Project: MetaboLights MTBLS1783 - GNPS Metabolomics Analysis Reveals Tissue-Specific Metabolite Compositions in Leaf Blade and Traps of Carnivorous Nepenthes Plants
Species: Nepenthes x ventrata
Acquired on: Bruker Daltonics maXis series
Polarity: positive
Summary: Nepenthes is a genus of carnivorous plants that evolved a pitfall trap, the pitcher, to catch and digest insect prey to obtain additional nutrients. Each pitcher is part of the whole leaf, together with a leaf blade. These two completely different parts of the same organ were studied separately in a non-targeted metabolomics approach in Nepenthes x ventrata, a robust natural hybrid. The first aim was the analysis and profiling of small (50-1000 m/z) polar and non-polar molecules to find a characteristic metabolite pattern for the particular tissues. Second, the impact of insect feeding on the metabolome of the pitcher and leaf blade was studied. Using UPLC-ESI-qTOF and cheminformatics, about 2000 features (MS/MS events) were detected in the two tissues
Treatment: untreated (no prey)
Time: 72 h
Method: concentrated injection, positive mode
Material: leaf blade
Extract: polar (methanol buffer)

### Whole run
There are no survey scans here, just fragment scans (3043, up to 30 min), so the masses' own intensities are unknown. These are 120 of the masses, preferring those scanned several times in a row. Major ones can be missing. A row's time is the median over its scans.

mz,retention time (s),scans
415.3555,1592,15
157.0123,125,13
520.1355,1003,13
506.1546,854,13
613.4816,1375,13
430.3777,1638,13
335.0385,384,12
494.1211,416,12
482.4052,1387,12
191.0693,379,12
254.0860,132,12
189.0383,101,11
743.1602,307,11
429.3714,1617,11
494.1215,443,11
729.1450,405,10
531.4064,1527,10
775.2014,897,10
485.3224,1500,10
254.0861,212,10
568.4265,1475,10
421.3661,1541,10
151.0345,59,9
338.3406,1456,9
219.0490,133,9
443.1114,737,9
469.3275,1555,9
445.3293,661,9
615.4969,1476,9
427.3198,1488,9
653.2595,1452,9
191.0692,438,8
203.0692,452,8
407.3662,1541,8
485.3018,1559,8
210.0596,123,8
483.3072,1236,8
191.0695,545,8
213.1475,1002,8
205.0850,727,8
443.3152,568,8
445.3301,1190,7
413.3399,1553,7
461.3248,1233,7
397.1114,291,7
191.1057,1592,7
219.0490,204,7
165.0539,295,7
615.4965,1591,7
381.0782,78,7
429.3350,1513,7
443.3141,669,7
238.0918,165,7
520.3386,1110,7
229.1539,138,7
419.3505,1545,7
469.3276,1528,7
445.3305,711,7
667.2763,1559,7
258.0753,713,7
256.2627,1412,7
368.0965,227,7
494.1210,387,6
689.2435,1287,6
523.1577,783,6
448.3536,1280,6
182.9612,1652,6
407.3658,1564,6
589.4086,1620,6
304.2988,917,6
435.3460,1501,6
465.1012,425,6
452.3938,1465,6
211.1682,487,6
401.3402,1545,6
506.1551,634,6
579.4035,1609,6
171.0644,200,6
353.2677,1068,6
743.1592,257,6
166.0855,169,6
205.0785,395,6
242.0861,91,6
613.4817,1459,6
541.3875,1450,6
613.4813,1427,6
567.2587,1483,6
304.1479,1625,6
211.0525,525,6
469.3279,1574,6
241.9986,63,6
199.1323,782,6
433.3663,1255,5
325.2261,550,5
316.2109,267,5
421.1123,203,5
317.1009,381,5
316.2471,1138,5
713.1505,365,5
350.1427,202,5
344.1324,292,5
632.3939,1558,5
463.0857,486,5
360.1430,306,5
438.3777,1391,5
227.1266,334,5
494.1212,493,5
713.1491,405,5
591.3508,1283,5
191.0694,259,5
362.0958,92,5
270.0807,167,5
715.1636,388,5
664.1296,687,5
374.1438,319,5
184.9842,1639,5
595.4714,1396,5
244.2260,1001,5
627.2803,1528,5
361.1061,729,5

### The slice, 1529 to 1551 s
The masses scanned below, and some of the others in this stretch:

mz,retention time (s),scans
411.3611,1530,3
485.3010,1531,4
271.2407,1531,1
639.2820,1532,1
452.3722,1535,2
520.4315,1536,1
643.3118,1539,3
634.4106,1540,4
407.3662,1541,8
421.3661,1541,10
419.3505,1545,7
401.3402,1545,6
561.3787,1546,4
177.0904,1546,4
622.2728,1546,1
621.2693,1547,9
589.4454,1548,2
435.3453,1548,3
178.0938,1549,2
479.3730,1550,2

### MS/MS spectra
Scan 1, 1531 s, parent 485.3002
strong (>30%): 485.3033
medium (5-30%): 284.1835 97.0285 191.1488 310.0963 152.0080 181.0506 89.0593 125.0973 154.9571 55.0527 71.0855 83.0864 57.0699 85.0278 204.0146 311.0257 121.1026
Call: Ion formula probably C28H46KO4+. Another ion of the same compound would help confirm this.

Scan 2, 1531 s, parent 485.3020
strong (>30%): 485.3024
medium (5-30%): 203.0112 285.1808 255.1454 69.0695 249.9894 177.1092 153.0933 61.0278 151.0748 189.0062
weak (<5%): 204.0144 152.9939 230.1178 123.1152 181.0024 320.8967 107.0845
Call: By mass alone: 107.0845 C8H11+, 69.0695 C5H9+, 61.0278 C2H5O2+.

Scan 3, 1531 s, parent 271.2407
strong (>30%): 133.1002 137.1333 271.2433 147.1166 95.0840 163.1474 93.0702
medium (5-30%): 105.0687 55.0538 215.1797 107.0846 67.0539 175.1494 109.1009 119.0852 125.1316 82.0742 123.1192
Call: Composition C20H31+; not identified further.
Assigned peaks:
m/z 55.0538 C4H7+
m/z 67.0539 C5H7+
m/z 93.0702 C7H9+
m/z 105.0687 C8H9+
m/z 107.0846 C8H11+
m/z 109.1009 C8H13+
m/z 119.0852 C9H11+
m/z 125.1316 C9H17+
m/z 133.1002 C10H13+
m/z 147.1166 C11H15+
m/z 163.1474 C12H19+
m/z 271.2433 C20H31+ (precursor)

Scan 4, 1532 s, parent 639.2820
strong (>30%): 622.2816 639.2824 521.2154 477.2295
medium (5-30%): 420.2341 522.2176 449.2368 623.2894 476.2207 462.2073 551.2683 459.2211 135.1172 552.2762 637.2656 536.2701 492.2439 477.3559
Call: Neutral losses: C6H10O5 to 477.2295, C6H12O6 to 459.2211.

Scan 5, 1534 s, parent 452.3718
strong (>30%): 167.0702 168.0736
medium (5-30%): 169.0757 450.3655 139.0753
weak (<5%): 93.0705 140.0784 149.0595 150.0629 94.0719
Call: By mass alone: 167.0702 C9H11O3+, 139.0753 C8H11O2+.

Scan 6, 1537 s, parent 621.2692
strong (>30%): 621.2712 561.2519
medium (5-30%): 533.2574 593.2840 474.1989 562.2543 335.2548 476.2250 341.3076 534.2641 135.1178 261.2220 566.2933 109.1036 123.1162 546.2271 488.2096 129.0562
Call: By mass alone: 123.1162 C9H15+.

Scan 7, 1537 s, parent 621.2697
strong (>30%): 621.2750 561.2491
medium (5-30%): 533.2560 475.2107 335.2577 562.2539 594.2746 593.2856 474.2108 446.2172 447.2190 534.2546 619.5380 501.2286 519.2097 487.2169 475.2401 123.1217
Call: Neutral losses: C2H4O2 to 561.2491, C6H10O4 to 475.2107.

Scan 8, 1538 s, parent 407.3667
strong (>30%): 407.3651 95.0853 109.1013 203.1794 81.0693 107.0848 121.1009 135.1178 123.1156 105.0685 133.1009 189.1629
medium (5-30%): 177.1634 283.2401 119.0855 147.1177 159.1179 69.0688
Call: Composition C30H47+; not identified further.
Assigned peaks:
m/z 69.0688 C5H9+
m/z 81.0693 C6H9+
m/z 95.0853 C7H11+
m/z 105.0685 C8H9+
m/z 107.0848 C8H11+
m/z 109.1013 C8H13+
m/z 119.0855 C9H11+
m/z 121.1009 C9H13+
m/z 123.1156 C9H15+
m/z 133.1009 C10H13+
m/z 177.1634 C13H21+
m/z 189.1629 C14H21+
m/z 203.1794 C15H23+
m/z 283.2401 C21H31+
m/z 407.3651 C30H47+ (precursor)

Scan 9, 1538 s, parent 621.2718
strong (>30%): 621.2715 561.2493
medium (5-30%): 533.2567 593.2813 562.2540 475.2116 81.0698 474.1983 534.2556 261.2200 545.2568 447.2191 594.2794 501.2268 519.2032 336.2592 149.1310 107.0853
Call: Neutral losses: C2H4O2 to 561.2493. By mass alone: 107.0853 C8H11+, 81.0698 C6H9+.

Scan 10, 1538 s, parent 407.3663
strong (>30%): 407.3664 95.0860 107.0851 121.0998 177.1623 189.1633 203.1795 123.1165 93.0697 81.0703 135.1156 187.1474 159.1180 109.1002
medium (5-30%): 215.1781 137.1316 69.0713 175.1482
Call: Composition C30H47+; not identified further.
Assigned peaks:
m/z 81.0703 C6H9+
m/z 93.0697 C7H9+
m/z 95.0860 C7H11+
m/z 107.0851 C8H11+
m/z 109.1002 C8H13+
m/z 121.0998 C9H13+
m/z 123.1165 C9H15+
m/z 135.1156 C10H15+
m/z 137.1316 C10H17+
m/z 175.1482 C13H19+
m/z 177.1623 C13H21+
m/z 187.1474 C14H19+
m/z 189.1633 C14H21+
m/z 203.1795 C15H23+
m/z 215.1781 C16H23+
m/z 407.3664 C30H47+ (precursor)

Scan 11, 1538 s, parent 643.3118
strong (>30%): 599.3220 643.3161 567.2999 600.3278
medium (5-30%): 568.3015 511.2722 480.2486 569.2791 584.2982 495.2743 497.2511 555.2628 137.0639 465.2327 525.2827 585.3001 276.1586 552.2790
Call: Neutral losses: CO2 to 599.3220, C5H8O4 to 511.2722.

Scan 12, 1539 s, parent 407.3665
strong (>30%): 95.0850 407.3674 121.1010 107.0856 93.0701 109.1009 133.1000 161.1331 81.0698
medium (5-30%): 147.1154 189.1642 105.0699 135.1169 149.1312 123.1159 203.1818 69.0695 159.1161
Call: Composition C30H47+; not identified further.
Assigned peaks:
m/z 69.0695 C5H9+
m/z 81.0698 C6H9+
m/z 93.0701 C7H9+
m/z 95.0850 C7H11+
m/z 105.0699 C8H9+
m/z 107.0856 C8H11+
m/z 109.1009 C8H13+
m/z 121.1010 C9H13+
m/z 123.1159 C9H15+
m/z 133.1000 C10H13+
m/z 135.1169 C10H15+
m/z 147.1154 C11H15+
m/z 149.1312 C11H17+
m/z 159.1161 C12H15+
m/z 407.3674 C30H47+ (precursor)

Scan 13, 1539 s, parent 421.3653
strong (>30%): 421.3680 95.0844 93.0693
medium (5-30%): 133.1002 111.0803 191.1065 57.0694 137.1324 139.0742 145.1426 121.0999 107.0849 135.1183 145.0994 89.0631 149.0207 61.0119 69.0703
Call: Composition C27H49O3+; not identified further.

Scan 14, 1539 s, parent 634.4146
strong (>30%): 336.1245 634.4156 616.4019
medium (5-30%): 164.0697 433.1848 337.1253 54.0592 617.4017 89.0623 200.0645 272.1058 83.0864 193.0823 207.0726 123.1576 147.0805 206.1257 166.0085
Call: Unassigned.

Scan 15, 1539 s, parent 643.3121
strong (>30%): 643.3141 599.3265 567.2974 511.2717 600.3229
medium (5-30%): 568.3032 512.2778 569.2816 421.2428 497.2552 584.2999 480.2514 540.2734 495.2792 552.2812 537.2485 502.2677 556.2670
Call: Neutral losses: C5H8O4 to 511.2717, C6H10O4 to 497.2552.

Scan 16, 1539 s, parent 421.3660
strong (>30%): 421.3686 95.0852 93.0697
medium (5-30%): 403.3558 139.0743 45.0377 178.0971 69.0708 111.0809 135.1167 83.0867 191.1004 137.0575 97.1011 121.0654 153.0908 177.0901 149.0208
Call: Neutral losses: H2O to 403.3558. Formula candidates: C27H49O3+, score 0.93. If C27H49O3+: assigned ions: 403.3558 C27H47O2+, 177.0901 C11H13O2+, 153.0908 C9H13O2+, 139.0743 C8H11O2+, 135.1167 C10H15+, 111.0809 C7H11O+, 97.1011 C7H13+, 95.0852 C7H11+, 93.0697 C7H9+.

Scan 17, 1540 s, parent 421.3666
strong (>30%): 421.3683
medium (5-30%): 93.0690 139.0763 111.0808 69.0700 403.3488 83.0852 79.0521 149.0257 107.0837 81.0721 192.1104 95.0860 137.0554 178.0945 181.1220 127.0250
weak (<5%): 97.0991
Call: Ion formula probably C27H49O3+.

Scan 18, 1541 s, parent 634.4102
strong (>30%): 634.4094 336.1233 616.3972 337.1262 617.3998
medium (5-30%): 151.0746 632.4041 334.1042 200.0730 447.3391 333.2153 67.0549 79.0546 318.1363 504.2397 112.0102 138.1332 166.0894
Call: Ion formula probably C40H52N5O2+.
Assigned peaks:
m/z 67.0549 C5H7+
m/z 79.0546 C6H7+
m/z 151.0746 C9H11O2+
m/z 318.1363 C20H18N2O2+•
m/z 333.2153 C17H27N5O2+•
m/z 336.1233 C21H14N5+
m/z 616.3972 C40H50N5O+ (loss of H2O)
m/z 634.4094 C40H52N5O2+ (precursor)
Structure candidates for C40H51N5O2 [M+H]+, most likely first:
CCCC(=O)Nc1cccc2c1[nH]c1c(C3=CC4(O)CCC=CCCCCN5CCC3C3(CC6C=CCCCCN6C43)C5)nccc12 (0.21)
CCCC(=O)Nc1ccc2[nH]c3c(C4=CC5(O)CCC=CCCCCN6CCC4C4(CC7C=CCCCCN7C54)C6)nccc3c2c1 (0.15)
CC(C)C(=O)Nc1cccc2c1[nH]c1c(C3=CC4(O)CCC=CCCCCN5CCC3C3(CC6C=CCCCCN6C43)C5)nccc12 (0.08)
CC(C)C(=O)Nc1ccc2[nH]c3c(C4=CC5(O)CCC=CCCCCN6CCC4C4(CC7C=CCCCCN7C54)C6)nccc3c2c1 (0.06)
not listed (0.50)

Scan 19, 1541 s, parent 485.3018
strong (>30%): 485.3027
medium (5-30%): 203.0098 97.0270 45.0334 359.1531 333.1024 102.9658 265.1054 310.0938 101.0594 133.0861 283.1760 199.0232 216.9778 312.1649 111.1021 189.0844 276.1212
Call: By mass alone: 133.0861 C6H13O3+, 101.0594 C5H9O2+, 45.0334 C2H5O+. Commonly read as 133.0861 (polyethylene glycol unit), though other structures fit.

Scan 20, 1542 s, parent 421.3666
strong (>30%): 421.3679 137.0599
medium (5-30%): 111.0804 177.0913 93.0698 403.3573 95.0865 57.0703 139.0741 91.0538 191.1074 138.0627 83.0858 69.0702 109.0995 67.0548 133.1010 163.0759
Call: Ion C27H49O3+, likely [M+H]+ of C27H48O3; structure open.
Assigned peaks:
m/z 57.0703 C4H9+
m/z 67.0548 C5H7+
m/z 69.0702 C5H9+
m/z 83.0858 C6H11+
m/z 91.0538 C7H7+
m/z 93.0698 C7H9+
m/z 111.0804 C7H11O+
m/z 133.1010 C10H13+
m/z 137.0599 C8H9O2+
m/z 139.0741 C8H11O2+
m/z 177.0913 C11H13O2+
m/z 403.3573 C27H47O2+ (loss of H2O)
m/z 421.3679 C27H49O3+ (precursor)

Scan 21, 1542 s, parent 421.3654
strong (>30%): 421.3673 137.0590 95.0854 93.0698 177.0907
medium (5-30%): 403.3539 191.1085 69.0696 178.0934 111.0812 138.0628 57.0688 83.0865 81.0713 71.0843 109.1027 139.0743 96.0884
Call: Ion C27H49O3+, likely [M+H]+ of C27H48O3; structure open.
Assigned peaks:
m/z 57.0688 C4H9+
m/z 69.0696 C5H9+
m/z 71.0843 C5H11+
m/z 93.0698 C7H9+
m/z 95.0854 C7H11+
m/z 137.0590 C8H9O2+
m/z 139.0743 C8H11O2+
m/z 177.0907 C11H13O2+
m/z 403.3539 C27H47O2+ (loss of H2O)
m/z 421.3673 C27H49O3+ (precursor)

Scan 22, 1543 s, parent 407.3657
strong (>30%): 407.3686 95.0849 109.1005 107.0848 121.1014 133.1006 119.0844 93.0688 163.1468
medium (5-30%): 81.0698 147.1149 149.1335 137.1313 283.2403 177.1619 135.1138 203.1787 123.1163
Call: Formula candidates: C30H47+, score 0.84. If C30H47+: peaks explained: 283.2403 C21H31+, 203.1787 C15H23+, 163.1468 C12H19+, 137.1313 C10H17+, 133.1006 C10H13+, 123.1163 C9H15+, 121.1014 C9H13+, 119.0844 C9H11+, 109.1005 C8H13+, 107.0848 C8H11+, 95.0849 C7H11+, 93.0688 C7H9+, 81.0698 C6H9+.

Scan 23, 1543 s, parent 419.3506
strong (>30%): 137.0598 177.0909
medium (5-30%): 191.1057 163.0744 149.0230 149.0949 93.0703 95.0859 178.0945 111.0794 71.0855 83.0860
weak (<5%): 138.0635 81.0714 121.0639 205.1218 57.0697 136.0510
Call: Ion C27H47O3+, likely [M+H]+ of C27H46O3; structure open.
Assigned peaks:
m/z 71.0855 C5H11+
m/z 83.0860 C6H11+
m/z 93.0703 C7H9+
m/z 95.0859 C7H11+
m/z 111.0794 C7H11O+
m/z 121.0639 C8H9O+
m/z 137.0598 C8H9O2+
m/z 149.0949 C10H13O+
m/z 163.0744 C10H11O2+
m/z 177.0909 C11H13O2+
m/z 191.1057 C12H15O2+
Structure candidates for C27H46O3 [M+H]+, most likely first:
Cc1cc(O)cc2c1OC(C)(CCCC(C)CCCC(C)CCCC(C)CO)CC2 (0.49)
not listed (0.51)

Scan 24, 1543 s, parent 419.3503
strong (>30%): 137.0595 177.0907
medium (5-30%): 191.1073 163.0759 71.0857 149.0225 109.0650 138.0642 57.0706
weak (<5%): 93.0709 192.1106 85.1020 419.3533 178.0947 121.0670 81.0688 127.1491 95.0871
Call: Ion formula probably C27H47O3+. A better scan would help confirm this.
Assigned peaks:
m/z 57.0706 C4H9+
m/z 71.0857 C5H11+
m/z 109.0650 C7H9O+
m/z 137.0595 C8H9O2+
m/z 177.0907 C11H13O2+
m/z 419.3533 C27H47O3+ (precursor)

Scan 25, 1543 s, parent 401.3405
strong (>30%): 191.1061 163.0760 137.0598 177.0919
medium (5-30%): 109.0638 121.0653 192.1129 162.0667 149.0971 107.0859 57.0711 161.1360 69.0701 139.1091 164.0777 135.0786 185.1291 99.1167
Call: Elutes with scan 23, and together they fit one molecule, C27H46O3, as [M+H]+ there and [M+H-H2O]+ here. The ion is then C27H45O2+.

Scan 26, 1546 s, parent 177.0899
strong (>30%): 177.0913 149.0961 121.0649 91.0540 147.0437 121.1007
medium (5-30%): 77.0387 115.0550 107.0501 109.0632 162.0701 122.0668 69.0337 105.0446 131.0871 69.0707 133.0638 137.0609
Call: Composition C11H13O2+; not identified further.
Assigned peaks:
m/z 69.0337 C4H5O+
m/z 77.0387 C6H5+
m/z 91.0540 C7H7+ (loss of C4H6O2)
m/z 121.0649 C8H9O+ (loss of C3H4O)
m/z 121.1007 C9H13+ (loss of C2O2)
m/z 133.0638 C9H9O+ (loss of C2H4O)
m/z 147.0437 C9H7O2+ (loss of C2H6)
m/z 149.0961 C10H13O+ (loss of CO)
m/z 177.0913 C11H13O2+ (precursor)

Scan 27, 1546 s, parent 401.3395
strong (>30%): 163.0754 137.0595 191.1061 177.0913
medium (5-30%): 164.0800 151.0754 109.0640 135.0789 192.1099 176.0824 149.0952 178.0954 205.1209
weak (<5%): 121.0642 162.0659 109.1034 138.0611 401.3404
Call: Comes out with scan 23, and the two masses fit one molecule, C27H46O3, as [M+H]+ there and [M+H-H2O]+ here. That would make the ion C27H45O2+.
Assigned peaks:
m/z 109.0640 C7H9O+
m/z 121.0642 C8H9O+
m/z 135.0789 C9H11O+
m/z 137.0595 C8H9O2+
m/z 149.0952 C10H13O+
m/z 151.0754 C9H11O2+
m/z 163.0754 C10H11O2+
m/z 191.1061 C12H15O2+
m/z 205.1209 C13H17O2+
m/z 401.3404 C27H45O2+ (precursor)

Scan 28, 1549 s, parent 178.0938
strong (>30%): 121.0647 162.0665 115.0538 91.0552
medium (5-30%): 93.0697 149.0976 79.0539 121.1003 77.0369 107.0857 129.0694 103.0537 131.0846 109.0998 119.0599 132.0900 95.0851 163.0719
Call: Composition C11H13O2+; not identified further. What was isolated is the M+1 isotope of that ion.

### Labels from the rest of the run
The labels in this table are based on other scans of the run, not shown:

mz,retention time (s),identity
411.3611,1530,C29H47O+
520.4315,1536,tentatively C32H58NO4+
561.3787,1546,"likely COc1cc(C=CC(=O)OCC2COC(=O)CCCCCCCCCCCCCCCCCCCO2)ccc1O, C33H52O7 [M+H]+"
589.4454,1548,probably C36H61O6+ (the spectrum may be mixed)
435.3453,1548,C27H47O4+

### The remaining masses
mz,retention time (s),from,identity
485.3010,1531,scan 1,tentatively C28H46KO4+
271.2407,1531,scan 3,C20H31+
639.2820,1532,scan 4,unlabelled
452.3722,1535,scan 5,unlabelled
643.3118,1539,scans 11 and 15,unlabelled
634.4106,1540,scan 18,tentatively C40H52N5O2+
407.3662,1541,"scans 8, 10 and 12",C30H47+
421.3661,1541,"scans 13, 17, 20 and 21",probably C27H48O3 [M+H]+
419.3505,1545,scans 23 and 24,probably C27H46O3 [M+H]+
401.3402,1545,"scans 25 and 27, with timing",probably [M+H-H2O]+ of the molecule that gives 419.3505 (C27H46O3)
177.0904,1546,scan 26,C11H13O2+
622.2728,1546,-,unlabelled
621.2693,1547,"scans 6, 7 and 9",unlabelled
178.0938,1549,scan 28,perhaps an isotope peak of C11H13O2+
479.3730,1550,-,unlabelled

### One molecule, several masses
- At 1545 s, 2 masses probably come from one molecule, C27H46O3: 419.3505 [M+H]+ and 401.3402 [M+H-H2O]+.